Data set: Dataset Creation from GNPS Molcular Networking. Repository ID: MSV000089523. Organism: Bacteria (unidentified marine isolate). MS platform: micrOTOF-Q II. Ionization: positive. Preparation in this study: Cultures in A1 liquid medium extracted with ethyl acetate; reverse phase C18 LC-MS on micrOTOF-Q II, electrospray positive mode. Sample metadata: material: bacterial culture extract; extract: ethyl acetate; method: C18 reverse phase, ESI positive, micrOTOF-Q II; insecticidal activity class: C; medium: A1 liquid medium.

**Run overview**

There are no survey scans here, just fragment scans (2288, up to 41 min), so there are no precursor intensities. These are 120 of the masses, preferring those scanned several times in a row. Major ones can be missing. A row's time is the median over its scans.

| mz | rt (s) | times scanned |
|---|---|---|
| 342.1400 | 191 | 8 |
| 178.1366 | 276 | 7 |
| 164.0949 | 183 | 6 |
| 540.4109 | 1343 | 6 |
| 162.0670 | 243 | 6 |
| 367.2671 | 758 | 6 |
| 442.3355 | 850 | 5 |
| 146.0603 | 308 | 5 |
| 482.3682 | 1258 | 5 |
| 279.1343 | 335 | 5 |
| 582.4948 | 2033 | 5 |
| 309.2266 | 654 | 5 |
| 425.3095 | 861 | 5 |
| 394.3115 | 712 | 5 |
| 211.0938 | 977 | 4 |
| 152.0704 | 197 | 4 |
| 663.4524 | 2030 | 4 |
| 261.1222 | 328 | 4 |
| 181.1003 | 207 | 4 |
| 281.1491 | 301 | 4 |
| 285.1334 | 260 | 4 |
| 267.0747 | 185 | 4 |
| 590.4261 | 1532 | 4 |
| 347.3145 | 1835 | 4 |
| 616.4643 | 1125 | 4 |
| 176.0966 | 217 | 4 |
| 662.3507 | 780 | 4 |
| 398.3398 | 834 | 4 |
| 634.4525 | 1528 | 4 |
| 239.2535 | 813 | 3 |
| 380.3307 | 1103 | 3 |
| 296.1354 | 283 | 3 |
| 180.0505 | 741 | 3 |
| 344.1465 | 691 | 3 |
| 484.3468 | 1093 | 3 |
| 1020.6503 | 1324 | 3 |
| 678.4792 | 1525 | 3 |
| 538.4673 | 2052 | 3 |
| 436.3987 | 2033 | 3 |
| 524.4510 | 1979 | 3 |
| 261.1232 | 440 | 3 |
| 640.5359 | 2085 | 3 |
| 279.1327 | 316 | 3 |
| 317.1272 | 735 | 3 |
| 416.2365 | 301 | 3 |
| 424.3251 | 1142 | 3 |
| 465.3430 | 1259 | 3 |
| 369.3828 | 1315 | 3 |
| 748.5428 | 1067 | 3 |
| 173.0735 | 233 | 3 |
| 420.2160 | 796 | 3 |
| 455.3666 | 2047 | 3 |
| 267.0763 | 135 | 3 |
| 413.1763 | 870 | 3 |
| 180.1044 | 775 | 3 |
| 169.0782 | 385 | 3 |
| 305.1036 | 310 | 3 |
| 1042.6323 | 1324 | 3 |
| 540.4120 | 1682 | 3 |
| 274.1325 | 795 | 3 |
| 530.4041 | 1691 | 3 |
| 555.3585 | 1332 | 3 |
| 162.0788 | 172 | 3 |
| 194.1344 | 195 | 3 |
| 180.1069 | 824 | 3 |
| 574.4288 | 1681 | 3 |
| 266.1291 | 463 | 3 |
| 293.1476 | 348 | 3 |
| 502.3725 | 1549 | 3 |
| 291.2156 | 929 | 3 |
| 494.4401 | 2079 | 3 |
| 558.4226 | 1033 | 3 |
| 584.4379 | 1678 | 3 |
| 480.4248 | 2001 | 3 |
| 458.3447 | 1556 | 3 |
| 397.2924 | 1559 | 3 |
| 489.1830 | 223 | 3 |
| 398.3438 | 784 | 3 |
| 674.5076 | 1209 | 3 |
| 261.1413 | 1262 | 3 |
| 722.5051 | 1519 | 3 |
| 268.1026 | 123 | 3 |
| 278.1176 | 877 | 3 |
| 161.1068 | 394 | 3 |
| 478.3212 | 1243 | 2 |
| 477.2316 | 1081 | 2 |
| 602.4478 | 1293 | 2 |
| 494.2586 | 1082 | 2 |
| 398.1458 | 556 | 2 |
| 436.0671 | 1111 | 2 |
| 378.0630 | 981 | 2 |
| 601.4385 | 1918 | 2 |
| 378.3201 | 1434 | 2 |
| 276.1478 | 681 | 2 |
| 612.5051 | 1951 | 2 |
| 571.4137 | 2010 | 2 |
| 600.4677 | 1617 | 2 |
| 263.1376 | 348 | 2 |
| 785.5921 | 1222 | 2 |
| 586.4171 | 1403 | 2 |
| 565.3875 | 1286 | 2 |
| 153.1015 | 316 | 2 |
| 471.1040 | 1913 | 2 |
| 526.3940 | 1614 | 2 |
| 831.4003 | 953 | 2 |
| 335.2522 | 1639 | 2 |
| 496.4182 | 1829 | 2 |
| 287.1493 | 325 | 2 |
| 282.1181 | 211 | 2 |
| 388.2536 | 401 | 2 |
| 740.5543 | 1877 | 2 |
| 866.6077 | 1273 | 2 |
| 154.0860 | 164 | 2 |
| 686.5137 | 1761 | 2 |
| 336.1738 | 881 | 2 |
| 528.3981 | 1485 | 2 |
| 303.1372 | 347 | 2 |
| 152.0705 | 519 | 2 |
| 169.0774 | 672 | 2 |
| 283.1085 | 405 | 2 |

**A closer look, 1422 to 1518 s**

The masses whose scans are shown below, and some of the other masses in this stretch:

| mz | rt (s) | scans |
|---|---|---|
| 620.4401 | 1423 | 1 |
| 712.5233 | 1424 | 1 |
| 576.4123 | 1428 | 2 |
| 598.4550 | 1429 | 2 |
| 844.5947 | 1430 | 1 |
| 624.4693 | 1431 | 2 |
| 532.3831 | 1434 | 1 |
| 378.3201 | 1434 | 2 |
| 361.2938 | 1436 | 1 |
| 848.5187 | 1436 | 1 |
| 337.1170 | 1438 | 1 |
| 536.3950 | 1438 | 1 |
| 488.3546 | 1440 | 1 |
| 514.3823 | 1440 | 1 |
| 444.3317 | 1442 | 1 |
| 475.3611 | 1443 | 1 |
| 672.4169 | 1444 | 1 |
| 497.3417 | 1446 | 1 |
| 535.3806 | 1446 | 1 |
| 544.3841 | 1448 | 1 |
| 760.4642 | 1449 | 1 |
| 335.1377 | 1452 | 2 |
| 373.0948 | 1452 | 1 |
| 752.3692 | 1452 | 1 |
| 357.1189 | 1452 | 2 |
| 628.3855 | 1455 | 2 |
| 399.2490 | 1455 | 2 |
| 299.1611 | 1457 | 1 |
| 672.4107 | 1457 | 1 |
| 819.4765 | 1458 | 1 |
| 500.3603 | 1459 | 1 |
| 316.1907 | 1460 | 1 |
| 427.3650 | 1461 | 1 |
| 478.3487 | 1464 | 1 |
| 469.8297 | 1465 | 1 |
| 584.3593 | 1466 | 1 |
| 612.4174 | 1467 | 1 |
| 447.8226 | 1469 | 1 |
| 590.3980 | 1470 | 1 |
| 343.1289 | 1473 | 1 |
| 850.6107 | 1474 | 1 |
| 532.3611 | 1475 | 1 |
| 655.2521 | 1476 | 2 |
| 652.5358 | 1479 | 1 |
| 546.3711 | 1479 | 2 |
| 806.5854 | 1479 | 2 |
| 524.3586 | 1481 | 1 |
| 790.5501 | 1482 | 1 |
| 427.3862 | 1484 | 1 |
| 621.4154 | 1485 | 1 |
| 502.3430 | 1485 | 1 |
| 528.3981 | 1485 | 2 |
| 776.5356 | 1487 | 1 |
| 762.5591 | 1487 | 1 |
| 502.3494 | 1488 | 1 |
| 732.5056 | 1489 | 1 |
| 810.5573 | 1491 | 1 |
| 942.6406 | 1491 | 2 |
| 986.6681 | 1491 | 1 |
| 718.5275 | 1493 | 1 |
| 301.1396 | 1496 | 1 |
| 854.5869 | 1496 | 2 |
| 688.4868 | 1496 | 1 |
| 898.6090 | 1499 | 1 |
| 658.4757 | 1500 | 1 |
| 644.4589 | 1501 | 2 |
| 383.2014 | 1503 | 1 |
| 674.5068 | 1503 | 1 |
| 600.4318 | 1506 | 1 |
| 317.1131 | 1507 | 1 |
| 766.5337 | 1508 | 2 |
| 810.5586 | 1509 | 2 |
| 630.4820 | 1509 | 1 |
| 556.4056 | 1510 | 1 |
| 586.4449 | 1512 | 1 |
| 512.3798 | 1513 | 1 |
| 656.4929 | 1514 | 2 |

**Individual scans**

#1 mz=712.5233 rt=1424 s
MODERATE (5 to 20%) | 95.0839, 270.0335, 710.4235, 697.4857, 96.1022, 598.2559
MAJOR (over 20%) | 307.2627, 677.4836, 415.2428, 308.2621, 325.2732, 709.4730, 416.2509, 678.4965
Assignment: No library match. No confident formula. Mass differences fit H2O + NH3 to 677.4836.

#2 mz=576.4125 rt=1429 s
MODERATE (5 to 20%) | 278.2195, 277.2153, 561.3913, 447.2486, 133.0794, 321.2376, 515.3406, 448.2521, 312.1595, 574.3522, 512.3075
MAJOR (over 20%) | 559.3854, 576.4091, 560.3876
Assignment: Tentatively Anapoe-X-114, CC(C)(C)CC(C)(C)c1ccc(OCCOCCOCCOCCOCCOCCOCCOCCO)cc1 (C30H54O9, [M+NH4]+). A better scan would help confirm this.
Candidates for C30H54O9 [M+NH4]+, with the chance of each: Anapoe-X-114, CC(C)(C)CC(C)(C)c1ccc(OCCOCCOCCOCCOCCOCCOCCOCCO)cc1: 0.54; none of these: 0.46
Assigned peaks: m/z 576.4091 precursor; m/z 559.3854 C30H55O9+ (loss of NH3); m/z 448.2521 C21H38NO9+ (loss of C9H20); m/z 312.1595 C19H22NO3+; m/z 277.2153 C18H29O2+

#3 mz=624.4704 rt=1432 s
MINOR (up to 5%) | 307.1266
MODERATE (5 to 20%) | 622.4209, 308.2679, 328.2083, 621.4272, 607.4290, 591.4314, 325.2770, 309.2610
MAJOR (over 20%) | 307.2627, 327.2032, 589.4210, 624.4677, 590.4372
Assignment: Best ion formula, uncertain: C32H66NO10+.
Assigned peaks: m/z 624.4677 precursor; m/z 307.2627 C20H35O2+

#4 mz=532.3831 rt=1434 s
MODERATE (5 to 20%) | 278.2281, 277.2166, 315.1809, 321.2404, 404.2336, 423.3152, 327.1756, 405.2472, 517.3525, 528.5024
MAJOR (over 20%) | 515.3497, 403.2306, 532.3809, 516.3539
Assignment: The ion is C28H54NO8+.
Assigned peaks: m/z 532.3809 precursor; m/z 515.3497 C28H51O8+ (loss of NH3); m/z 405.2472 C20H37O8+ (loss of C8H17N); m/z 403.2306 C20H35O8+ (loss of C8H19N); m/z 315.1809 C16H27O6+; m/z 278.2281 C14H32NO4+; m/z 277.2166 C18H29O2+

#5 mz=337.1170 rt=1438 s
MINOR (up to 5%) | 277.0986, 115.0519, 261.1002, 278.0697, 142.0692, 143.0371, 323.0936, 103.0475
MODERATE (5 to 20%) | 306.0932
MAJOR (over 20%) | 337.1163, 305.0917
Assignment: Reads as metal adduct ion.

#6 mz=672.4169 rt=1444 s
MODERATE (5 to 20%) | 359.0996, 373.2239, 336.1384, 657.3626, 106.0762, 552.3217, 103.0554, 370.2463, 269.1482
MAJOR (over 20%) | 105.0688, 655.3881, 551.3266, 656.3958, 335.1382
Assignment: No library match. Tentative formulas, best first: C35H64NO7P2+, score 0.41; C37H58N3O8+, score 0.09. Mass differences fit NH3 to 655.3881.

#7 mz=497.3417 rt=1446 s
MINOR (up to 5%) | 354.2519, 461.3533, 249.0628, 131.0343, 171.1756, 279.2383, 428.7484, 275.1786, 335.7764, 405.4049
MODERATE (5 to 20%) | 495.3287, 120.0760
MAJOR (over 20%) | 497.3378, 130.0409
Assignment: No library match. Tentative formulas, best first: C27H49N2O4S+, score 0.09.

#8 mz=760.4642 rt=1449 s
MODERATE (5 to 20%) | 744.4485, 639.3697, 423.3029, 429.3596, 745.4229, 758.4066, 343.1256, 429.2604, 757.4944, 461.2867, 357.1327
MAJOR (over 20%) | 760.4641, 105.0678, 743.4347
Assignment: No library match. No confident formula. Mass differences fit NH3 to 743.4347.

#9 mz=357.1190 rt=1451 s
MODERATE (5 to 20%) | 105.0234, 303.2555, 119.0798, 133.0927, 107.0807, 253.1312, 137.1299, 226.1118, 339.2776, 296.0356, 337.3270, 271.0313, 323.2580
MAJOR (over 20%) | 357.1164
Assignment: Best ion formula, uncertain: C20H18N2NaO3+. This ion alone may not settle the call.

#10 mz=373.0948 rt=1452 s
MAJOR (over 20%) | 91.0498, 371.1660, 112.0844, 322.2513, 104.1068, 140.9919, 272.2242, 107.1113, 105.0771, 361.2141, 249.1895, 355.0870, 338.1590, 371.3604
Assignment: Best ion formula, uncertain: C20H18KN2O3+. This ion alone may not settle the call. Much of the strong signal is not assigned to this ion.

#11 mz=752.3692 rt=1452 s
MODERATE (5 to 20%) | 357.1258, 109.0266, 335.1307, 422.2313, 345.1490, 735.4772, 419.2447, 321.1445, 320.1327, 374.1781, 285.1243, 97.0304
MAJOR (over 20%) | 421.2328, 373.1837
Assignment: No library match. Tentative formulas, best first: C34H58NO17+, score 0.27.

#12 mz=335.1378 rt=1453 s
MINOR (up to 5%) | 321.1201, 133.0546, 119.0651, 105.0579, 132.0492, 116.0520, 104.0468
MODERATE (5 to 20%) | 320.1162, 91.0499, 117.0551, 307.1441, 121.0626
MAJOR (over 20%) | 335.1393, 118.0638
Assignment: Ion C20H19N2O3+, likely [M+H]+ of C20H18N2O3; structure open.
Candidates for C20H18N2O3 [M+H]+, with the chance of each: COc1ccc(C=c2[nH]c(=O)c(=Cc3ccccc3)nc2OC)cc1: 0.09; COc1ccc(C=c2[nH]c(=O)c(=Cc3ccccc3)n(C)c2=O)cc1: 0.05; none of these: 0.86
Assigned peaks: m/z 335.1393 precursor; m/z 307.1441 C19H19N2O2+ (loss of CO); m/z 121.0626 C8H9O+; m/z 118.0638 C8H8N+; m/z 117.0551 C5H9O3+; m/z 91.0499 C2H7N2O2+

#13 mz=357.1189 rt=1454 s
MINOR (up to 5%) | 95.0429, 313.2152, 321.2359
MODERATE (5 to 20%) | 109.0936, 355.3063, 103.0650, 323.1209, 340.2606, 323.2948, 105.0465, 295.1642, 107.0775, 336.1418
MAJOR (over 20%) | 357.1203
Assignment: Comes out with scan 12, and together they fit one molecule, C20H18N2O3, as [M+H]+ there and [M+Na]+ here. So this ion is probably C20H18N2NaO3+.

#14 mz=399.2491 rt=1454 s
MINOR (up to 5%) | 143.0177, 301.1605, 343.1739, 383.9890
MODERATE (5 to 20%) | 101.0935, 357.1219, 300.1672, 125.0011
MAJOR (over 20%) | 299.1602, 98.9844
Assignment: Tentatively Tri(butoxyethyl)phosphate, CCCCOCCOP(=O)(OCCOCCCC)OCCOCCCC (C18H39O7P, [M+H]+).
Candidates for C18H39O7P [M+H]+, with the chance of each: Tri(butoxyethyl)phosphate, CCCCOCCOP(=O)(OCCOCCCC)OCCOCCCC: 0.57; tris(1-propoxypropyl) phosphate, CCCOC(CC)OP(=O)(OC(CC)OCCC)OC(CC)OCCC: 0.05; tris(3-hydroxyhexyl) phosphate, CCCC(O)CCOP(=O)(OCCC(O)CCC)OCCC(O)CCC: 0.04; none of these: 0.34
Assigned peaks: m/z 299.1602 C12H28O6P+ (loss of C6H12O); m/z 125.0011 C2H6O4P+; m/z 98.9844 H4O4P+

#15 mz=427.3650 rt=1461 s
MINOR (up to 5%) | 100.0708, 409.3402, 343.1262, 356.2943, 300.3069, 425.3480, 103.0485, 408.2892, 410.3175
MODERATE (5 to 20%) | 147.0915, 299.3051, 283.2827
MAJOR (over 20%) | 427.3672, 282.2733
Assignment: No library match. Tentative formulas, best first: C23H47N4O3+, score 0.17.

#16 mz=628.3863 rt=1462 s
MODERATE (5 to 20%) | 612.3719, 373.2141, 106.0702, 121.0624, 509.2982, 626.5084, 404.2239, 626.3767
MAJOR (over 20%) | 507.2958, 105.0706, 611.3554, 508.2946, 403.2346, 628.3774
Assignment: Level 4: C35H46FN9O | [M+H]+.
Assigned peaks: m/z 611.3554 C35H44FN8O+ (loss of NH3)

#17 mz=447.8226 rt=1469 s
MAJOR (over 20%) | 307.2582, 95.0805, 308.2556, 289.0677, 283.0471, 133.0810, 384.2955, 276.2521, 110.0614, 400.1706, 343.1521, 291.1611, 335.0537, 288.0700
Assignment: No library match. No confident formula. Low-mass fragments fit 110.0614 C6H8NO+.

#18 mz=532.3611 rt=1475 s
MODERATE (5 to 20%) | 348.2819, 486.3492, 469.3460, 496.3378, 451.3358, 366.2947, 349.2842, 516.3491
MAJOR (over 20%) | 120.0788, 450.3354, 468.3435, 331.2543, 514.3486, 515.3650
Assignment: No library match. Tentative formulas, best first: C26H50N3O8+, score 0.55. The first would be C26H49N3O8 as [M+H]+. If C26H50N3O8+: fragments: 514.3486 C26H48N3O7+, 496.3378 C26H46N3O6+, 486.3492 C25H48N3O6+, 468.3435 C25H46N3O5+, 349.2842 C21H37N2O2+, 348.2819 C17H38N3O4+, 331.2543 C17H35N2O4+, 120.0788 C8H10N+. Mass differences fit H2O to 514.3486, 2 H2O to 496.3378, CH2O2 to 486.3492, CH2O2 + H2O to 468.3435.

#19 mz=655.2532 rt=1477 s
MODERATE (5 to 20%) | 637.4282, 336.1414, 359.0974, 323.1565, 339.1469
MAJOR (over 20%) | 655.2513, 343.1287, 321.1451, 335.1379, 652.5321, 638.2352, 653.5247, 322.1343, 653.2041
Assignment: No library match. Tentative formulas, best first: C33H39N2O12+, score 0.21.

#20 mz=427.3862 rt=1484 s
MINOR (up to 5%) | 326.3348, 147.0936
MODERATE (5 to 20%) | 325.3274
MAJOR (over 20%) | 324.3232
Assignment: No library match. Tentative formulas, best first: C25H51N2O3+, score 0.12.

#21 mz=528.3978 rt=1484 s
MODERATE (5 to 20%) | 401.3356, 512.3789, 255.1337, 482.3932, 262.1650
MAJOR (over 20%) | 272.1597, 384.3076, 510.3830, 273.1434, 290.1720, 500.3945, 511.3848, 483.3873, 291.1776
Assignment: Ion C28H54N3O6+, likely [M+H]+ of C28H53N3O6; structure open. A better scan would help confirm this.
Assigned peaks: m/z 510.3830 C28H52N3O5+ (loss of H2O); m/z 482.3932 C27H52N3O4+ (loss of CH2O2); m/z 384.3076 C22H42NO4+ (loss of C6H12N2O2); m/z 273.1434 C12H21N2O5+; m/z 272.1597 C12H22N3O4+; m/z 262.1650 C12H24NO5+; m/z 255.1337 C12H19N2O4+

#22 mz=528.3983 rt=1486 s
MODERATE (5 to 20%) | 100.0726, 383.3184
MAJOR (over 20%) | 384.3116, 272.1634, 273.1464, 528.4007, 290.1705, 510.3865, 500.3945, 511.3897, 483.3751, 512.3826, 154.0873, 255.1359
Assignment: Ion C28H54N3O6+, likely [M+H]+ of C28H53N3O6; structure open.
Assigned peaks: m/z 528.4007 precursor; m/z 510.3865 C28H52N3O5+ (loss of H2O); m/z 483.3751 C27H51N2O5+ (loss of CH3NO); m/z 272.1634 C17H22NO2+; m/z 255.1359 C17H19O2+; m/z 154.0873 C8H12NO2+

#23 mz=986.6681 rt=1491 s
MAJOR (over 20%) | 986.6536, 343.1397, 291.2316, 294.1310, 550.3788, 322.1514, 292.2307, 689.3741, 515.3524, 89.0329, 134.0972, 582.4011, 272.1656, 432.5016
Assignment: Best ion formula, uncertain: C53H97NO13P+.
Assigned peaks: m/z 986.6536 precursor; m/z 582.4011 C32H56NO8+; m/z 550.3788 C28H57NO7P+; m/z 294.1310 C15H20NO5+; m/z 291.2316 C19H31O2+; m/z 272.1656 C17H22NO2+

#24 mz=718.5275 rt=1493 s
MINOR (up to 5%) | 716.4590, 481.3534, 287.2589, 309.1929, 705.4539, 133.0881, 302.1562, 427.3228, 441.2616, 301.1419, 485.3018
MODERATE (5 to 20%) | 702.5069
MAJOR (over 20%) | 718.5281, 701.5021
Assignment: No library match. Tentative formulas, best first: C42H72NO8+, score 0.31; C34H78N3O8P2+, score 0.22. Mass differences fit NH3 to 701.5021.

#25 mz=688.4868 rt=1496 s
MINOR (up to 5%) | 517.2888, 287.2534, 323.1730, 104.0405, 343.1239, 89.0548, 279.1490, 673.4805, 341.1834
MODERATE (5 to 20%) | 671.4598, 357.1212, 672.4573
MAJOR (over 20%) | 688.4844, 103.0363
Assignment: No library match. Tentative formulas, best first: C39H66N3O7+, score 0.26. Mass differences fit NH3 to 671.4598.

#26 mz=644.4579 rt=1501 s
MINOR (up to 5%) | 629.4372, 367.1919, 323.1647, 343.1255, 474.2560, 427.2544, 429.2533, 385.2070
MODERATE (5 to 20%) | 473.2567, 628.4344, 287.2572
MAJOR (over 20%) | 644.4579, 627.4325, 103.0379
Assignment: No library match. No confident formula. Mass differences fit NH3 to 627.4325. Low-mass fragments fit 103.0379 C4H7O3+.

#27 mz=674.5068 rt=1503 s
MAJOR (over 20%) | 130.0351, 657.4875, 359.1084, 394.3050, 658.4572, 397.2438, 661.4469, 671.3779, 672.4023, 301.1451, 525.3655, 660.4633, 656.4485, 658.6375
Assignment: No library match. No confident formula.

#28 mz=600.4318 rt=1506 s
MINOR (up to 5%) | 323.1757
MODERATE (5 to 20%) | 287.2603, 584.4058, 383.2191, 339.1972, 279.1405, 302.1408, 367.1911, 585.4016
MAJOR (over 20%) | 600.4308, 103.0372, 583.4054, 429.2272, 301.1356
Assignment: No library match. No confident formula. Mass differences fit NH3 to 583.4054. Low-mass fragments fit 103.0372 C4H7O3+.

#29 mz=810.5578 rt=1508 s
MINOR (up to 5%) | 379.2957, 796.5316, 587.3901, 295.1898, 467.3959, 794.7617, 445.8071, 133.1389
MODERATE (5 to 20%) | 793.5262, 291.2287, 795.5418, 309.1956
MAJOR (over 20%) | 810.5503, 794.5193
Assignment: Best ion formula, uncertain: C41H80NO14+. A better scan would help confirm this.
Assigned peaks: m/z 810.5503 precursor; m/z 796.5316 C40H78NO14+ (loss of CH2); m/z 794.5193 C40H76NO14+ (loss of CH4); m/z 793.5262 C41H77O14+ (loss of NH3); m/z 379.2957 C27H39O+; m/z 295.1898 C17H27O4+; m/z 291.2287 C19H31O2+

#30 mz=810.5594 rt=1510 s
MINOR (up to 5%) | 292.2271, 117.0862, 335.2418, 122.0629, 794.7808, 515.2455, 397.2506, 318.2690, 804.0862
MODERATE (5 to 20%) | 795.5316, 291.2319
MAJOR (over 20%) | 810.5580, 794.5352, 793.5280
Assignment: Best ion formula, uncertain: C41H80NO14+. A better scan would help confirm this.
Assigned peaks: m/z 810.5580 precursor; m/z 793.5280 C41H77O14+ (loss of NH3); m/z 397.2506 C29H33O+; m/z 335.2418 C17H35O6+; m/z 292.2271 C18H30NO2+; m/z 291.2319 C19H31O2+

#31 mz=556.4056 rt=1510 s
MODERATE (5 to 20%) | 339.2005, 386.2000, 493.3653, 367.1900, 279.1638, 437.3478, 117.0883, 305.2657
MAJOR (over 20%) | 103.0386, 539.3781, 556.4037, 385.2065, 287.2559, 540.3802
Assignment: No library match. Tentative formulas, best first: C26H59N3O7P+, score 0.29. Mass differences fit NH3 to 539.3781.

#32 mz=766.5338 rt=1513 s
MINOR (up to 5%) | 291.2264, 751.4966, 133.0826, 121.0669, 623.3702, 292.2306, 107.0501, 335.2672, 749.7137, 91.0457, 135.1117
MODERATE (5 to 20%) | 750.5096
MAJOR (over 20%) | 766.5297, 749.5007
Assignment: Ion C39H76NO13+, likely [M+NH4]+ of C39H72O13; structure open.
Candidates for C39H72O13 [M+NH4]+, with the chance of each: CCCCCCCCCc1ccc(OCCOCCOCCOCCOCCOCCOCCOCCOCCOCCOCCOCCO)cc1: 0.48; CCCCC(CCCC)c1ccc(OCCOCCOCCOCCOCCOCCOCCOCCOCCOCCOCCOCCO)cc1: 0.06; CCCCCCC(C)(C)c1ccc(OCCOCCOCCOCCOCCOCCOCCOCCOCCOCCOCCOCCO)cc1: 0.04; none of these: 0.42
Assigned peaks: m/z 766.5297 precursor; m/z 749.5007 C39H73O13+ (loss of NH3); m/z 107.0501 C7H7O+

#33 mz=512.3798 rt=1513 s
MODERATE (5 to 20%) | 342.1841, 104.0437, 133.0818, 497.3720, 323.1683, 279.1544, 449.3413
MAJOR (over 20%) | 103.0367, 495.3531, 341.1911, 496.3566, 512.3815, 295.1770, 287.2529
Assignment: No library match. No confident formula. Mass differences fit NH3 to 495.3531. Low-mass fragments fit 103.0367 C4H7O3+.

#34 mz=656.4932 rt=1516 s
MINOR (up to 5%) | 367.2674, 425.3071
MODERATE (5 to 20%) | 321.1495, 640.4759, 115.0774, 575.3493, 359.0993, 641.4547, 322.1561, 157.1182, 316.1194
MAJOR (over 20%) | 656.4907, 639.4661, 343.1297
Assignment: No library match. No confident formula. Mass differences fit NH3 to 639.4661.

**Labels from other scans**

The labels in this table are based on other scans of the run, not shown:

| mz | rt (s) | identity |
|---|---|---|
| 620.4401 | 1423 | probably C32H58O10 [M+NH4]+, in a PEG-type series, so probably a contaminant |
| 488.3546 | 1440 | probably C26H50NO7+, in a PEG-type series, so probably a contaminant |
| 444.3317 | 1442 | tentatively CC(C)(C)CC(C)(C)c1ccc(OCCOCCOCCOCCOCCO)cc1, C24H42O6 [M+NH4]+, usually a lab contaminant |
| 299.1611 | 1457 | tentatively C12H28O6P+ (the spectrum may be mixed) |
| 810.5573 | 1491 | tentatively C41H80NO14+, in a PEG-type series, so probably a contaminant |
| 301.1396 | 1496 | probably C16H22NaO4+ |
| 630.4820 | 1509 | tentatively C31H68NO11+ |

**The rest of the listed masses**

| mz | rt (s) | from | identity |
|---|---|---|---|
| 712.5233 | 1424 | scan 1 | not assigned |
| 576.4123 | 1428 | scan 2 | tentatively Anapoe-X-114, C30H54O9 [M+NH4]+, usually a lab contaminant |
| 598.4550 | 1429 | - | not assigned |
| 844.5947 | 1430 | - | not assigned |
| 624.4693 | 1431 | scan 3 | tentatively C32H66NO10+ |
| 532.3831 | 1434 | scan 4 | C28H54NO8+, in a PEG-type series, so probably a contaminant |
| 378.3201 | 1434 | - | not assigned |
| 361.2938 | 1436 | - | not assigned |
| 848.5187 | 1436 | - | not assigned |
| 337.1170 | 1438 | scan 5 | probably a metal adduct ion |
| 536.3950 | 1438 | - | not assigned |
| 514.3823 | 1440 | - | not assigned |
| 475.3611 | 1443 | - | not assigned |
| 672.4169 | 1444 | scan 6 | not assigned |
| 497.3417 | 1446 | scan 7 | not assigned |
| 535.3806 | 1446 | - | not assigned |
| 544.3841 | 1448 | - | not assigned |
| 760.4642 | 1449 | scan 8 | not assigned |
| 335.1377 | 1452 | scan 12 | probably C20H18N2O3 [M+H]+ |
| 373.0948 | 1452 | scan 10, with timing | probably [M+K]+ of the molecule that gives 335.1377 (C20H18N2O3) |
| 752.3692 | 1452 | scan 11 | not assigned |
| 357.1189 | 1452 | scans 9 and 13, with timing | probably [M+Na]+ of the molecule that gives 335.1377 (C20H18N2O3) |
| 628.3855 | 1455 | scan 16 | probably C35H46FN9O [M+H]+ |
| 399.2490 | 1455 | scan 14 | tentatively Tri(butoxyethyl)phosphate, C18H39O7P [M+H]+, usually a lab contaminant |
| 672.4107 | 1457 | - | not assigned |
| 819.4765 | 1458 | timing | probably [2M+Na]+ of the molecule that gives 399.2490 (tentatively Tri(butoxyethyl)phosphate), usually a lab contaminant |
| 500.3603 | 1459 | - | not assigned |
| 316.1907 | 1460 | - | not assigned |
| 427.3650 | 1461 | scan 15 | not assigned |
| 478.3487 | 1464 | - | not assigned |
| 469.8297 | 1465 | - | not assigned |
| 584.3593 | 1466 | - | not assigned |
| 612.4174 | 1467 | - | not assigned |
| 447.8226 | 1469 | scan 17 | not assigned |
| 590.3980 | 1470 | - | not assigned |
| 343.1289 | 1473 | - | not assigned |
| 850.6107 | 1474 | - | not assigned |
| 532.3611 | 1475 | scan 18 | not assigned |
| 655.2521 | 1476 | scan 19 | not assigned |
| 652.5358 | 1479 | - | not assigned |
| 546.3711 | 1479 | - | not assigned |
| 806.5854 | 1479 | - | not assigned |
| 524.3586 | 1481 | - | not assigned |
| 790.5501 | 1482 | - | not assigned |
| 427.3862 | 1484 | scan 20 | not assigned |
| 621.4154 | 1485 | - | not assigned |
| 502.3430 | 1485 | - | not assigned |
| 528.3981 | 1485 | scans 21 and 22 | probably C28H53N3O6 [M+H]+ |
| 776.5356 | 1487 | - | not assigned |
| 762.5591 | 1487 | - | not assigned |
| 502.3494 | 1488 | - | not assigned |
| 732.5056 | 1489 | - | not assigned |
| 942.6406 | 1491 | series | likely a PEG-type polymer or detergent, in a series with steps of C2H4O |
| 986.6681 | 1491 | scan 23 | tentatively C53H97NO13P+, in a PEG-type series, so probably a contaminant |
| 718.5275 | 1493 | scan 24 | not assigned |
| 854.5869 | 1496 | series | likely a PEG-type polymer or detergent, in a series with steps of C2H4O |
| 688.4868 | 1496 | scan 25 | not assigned |
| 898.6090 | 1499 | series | likely a PEG-type polymer or detergent, in a series with steps of C2H4O |
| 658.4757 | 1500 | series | likely a PEG-type polymer or detergent, in a series with steps of C2H4O |
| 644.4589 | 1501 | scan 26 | not assigned |
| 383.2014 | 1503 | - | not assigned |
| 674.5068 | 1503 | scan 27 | not assigned |
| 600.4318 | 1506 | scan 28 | not assigned |
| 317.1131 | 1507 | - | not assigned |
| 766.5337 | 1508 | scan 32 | probably C39H72O13 [M+NH4]+, in a PEG-type series, so probably a contaminant |
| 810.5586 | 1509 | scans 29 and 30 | tentatively C41H80NO14+, in a PEG-type series, so probably a contaminant |
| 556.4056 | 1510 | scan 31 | not assigned |
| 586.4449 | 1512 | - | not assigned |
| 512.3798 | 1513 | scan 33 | not assigned |
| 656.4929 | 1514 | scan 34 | not assigned |

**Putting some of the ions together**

- At 1452 s, 3 masses probably come from one molecule, C20H18N2O3: 335.1377 [M+H]+, 357.1189 [M+Na]+ and 373.0948 [M+K]+.
- At 1455 s, 2 masses probably come from one molecule, tentatively Tri(butoxyethyl)phosphate (C18H39O7P), usually a lab contaminant: 399.2490 [M+H]+ and 819.4765 [2M+Na]+.